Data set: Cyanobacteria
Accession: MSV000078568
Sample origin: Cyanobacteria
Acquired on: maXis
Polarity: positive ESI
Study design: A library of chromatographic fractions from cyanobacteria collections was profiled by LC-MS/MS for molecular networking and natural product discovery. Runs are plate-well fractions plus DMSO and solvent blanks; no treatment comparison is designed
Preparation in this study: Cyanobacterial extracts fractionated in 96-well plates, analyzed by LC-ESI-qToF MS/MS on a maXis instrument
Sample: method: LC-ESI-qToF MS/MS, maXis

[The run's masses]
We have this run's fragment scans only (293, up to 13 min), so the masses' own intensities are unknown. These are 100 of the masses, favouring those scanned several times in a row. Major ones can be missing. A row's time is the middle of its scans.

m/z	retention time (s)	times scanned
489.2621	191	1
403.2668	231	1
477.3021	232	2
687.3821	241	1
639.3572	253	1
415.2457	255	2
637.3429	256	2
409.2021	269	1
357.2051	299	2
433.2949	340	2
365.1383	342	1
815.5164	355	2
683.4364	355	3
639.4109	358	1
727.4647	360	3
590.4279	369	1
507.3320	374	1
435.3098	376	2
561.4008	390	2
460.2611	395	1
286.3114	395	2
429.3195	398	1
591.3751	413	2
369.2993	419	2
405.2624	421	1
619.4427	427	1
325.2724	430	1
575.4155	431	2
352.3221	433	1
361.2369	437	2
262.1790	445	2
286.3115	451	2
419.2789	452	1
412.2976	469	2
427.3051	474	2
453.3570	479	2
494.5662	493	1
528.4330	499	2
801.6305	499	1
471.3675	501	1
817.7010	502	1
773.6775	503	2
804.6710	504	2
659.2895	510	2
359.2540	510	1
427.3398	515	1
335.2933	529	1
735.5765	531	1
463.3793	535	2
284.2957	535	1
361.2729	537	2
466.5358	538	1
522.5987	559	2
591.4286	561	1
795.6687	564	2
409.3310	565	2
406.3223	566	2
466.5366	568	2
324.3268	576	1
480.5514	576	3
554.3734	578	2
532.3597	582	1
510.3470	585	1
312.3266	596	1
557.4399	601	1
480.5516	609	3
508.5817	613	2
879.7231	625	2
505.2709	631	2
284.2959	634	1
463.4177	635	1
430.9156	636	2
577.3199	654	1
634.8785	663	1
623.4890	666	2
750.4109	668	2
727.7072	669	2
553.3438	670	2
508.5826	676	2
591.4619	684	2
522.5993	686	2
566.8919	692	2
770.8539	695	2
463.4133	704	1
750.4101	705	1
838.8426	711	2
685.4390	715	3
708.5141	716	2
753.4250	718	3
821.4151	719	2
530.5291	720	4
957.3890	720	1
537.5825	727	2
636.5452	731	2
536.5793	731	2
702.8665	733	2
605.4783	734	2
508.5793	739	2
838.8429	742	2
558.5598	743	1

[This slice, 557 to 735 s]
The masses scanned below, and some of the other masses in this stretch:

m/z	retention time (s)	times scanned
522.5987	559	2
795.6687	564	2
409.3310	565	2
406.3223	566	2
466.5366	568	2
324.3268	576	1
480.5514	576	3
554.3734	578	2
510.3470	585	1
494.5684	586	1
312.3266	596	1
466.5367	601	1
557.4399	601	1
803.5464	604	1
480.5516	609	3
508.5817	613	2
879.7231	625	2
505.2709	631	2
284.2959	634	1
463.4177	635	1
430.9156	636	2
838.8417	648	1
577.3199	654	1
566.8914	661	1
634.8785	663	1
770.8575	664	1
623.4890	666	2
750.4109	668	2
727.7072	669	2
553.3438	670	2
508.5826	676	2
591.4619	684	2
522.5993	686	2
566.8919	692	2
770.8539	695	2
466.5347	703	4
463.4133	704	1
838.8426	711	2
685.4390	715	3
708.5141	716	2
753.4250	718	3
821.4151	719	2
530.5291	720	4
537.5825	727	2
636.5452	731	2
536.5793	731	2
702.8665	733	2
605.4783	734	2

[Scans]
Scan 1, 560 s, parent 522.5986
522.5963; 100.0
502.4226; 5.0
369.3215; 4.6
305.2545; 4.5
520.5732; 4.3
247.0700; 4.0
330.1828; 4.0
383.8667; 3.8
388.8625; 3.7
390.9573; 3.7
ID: Best ion formula, uncertain: C36H76N+. This scan alone may not settle the call.

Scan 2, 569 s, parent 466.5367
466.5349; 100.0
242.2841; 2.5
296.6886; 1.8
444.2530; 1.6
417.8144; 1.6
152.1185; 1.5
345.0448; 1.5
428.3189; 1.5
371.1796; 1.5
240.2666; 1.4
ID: Best ion formula, uncertain: C32H68N+. This scan alone may not settle the call.

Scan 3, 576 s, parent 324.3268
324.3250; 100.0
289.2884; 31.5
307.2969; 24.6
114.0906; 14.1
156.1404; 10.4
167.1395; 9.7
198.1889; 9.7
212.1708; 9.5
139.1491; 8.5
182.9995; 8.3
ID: Best ion formula, uncertain: C21H42NO+.

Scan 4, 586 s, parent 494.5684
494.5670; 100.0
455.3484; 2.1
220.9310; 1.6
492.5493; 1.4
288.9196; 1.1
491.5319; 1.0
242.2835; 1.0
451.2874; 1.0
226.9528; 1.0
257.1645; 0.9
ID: Best ion formula, uncertain: C34H72N+. This scan alone may not settle the call.

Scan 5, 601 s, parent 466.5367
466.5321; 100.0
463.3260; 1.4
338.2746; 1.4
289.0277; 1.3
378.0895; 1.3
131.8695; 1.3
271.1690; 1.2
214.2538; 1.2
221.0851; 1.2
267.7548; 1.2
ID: Best ion formula, uncertain: C32H68N+. This scan alone may not settle the call.

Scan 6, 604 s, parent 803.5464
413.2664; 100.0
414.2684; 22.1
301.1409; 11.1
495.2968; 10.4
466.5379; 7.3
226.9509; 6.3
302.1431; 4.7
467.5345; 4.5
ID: Best ion formula, uncertain: C48H76NaO8+. Estimated probability 0.87.

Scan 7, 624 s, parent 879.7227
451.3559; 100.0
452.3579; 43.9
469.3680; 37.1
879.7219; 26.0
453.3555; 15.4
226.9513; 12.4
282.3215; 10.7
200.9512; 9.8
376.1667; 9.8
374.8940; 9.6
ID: Best ion formula, uncertain: C58H96NaO4+. This scan alone may not settle the call. Estimated probability 0.86.
Peaks: 453.3555: C34H45+; 879.7219: C58H96NaO4+ (precursor)

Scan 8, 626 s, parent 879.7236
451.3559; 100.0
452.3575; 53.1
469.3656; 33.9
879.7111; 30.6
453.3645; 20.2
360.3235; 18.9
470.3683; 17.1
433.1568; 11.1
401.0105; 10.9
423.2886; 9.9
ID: Best ion formula, uncertain: C58H96NaO4+. This scan alone may not settle the call. Estimated probability 0.85.

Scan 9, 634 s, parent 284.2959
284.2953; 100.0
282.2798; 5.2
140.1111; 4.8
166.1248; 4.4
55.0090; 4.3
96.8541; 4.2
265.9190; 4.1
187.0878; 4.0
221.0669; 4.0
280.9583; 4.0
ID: Best ion formula, uncertain: C18H38NO+.

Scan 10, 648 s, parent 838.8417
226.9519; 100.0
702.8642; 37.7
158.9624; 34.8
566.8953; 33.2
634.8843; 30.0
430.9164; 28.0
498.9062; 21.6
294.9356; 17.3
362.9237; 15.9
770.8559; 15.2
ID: Likely salt cluster ion. This scan alone may not settle the call. Estimated probability 0.91.

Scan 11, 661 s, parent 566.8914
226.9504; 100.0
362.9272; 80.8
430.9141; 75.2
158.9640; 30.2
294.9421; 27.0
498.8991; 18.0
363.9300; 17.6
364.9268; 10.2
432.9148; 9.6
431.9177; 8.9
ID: Likely salt cluster ion. Estimated probability 0.80.

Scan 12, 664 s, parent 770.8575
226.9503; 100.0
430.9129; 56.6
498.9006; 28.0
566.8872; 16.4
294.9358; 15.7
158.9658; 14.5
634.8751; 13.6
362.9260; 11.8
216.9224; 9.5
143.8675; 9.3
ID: Likely salt cluster ion: C11H7O18F6Na10+. This scan alone may not settle the call. Estimated probability 0.81.

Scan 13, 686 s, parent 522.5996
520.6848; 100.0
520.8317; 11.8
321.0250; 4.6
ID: Best ion formula, uncertain: C36H76N+. This scan alone may not settle the call.

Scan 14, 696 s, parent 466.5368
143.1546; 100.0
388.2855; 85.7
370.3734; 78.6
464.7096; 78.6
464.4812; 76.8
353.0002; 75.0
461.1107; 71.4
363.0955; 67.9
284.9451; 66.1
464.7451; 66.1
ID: Best ion formula, uncertain: C32H68N+. This scan alone may not settle the call.

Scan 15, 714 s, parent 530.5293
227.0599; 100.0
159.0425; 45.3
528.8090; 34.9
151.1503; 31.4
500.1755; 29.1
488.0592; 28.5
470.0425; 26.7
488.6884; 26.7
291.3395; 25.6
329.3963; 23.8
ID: Best ion formula, uncertain: C34H69NNaO+. Another ion of the same compound would help confirm this. Much of the strong signal is not assigned to this ion.

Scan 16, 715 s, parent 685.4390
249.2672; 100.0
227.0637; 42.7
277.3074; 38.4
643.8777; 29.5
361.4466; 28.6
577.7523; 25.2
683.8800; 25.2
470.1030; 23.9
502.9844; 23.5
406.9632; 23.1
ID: Best ion formula, uncertain: C42H63NaO4P+. Another ion of the same compound would help confirm this.

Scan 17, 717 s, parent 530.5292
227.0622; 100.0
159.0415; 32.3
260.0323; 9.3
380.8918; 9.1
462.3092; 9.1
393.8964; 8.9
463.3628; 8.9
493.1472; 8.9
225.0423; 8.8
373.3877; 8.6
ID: Best ion formula, uncertain: C34H69NNaO+. Another ion of the same compound would help confirm this.

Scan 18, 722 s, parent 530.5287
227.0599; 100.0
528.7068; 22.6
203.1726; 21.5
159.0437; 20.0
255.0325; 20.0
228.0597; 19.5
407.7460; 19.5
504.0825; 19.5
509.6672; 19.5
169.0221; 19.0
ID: Best ion formula, uncertain: C34H69NNaO+. Another ion of the same compound would help confirm this.

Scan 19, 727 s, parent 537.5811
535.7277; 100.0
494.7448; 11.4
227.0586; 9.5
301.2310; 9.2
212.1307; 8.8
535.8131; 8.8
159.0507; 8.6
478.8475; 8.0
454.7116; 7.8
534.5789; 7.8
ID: Best ion formula, uncertain: C36H74NO+. The selected precursor is its M+1 isotope peak.

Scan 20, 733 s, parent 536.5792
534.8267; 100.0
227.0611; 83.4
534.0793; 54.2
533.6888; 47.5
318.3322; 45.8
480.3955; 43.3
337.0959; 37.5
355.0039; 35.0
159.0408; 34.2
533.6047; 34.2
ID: Best ion formula, uncertain: C36H74NO+. This scan alone may not settle the call.

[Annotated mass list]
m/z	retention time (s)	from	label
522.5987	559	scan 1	tentatively C36H76N+
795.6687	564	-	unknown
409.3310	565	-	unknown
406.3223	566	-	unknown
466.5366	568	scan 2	tentatively C32H68N+
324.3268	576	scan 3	tentatively C21H42NO+
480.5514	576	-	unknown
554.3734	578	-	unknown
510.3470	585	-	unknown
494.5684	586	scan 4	tentatively C34H72N+
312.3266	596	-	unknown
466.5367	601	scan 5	tentatively C32H68N+
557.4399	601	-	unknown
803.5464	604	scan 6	tentatively C48H76NaO8+
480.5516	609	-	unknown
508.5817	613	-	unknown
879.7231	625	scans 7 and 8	tentatively C58H96NaO4+
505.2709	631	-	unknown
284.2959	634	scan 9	tentatively C18H38NO+
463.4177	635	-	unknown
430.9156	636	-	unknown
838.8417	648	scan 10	probably a salt cluster ion
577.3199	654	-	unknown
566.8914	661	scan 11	probably a salt cluster ion
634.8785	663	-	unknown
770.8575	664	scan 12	probably a salt cluster ion
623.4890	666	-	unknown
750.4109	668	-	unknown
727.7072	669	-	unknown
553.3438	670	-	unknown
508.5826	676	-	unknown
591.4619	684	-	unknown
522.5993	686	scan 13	tentatively C36H76N+
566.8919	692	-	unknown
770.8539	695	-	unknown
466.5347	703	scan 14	tentatively C32H68N+
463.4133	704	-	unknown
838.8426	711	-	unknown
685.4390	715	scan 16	tentatively C42H63NaO4P+
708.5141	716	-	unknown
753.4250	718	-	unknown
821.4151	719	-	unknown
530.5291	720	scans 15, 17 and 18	tentatively C34H69NNaO+ (the spectrum may be mixed)
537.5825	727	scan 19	perhaps an isotope peak of C36H74NO+
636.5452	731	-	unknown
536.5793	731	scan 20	tentatively C36H74NO+
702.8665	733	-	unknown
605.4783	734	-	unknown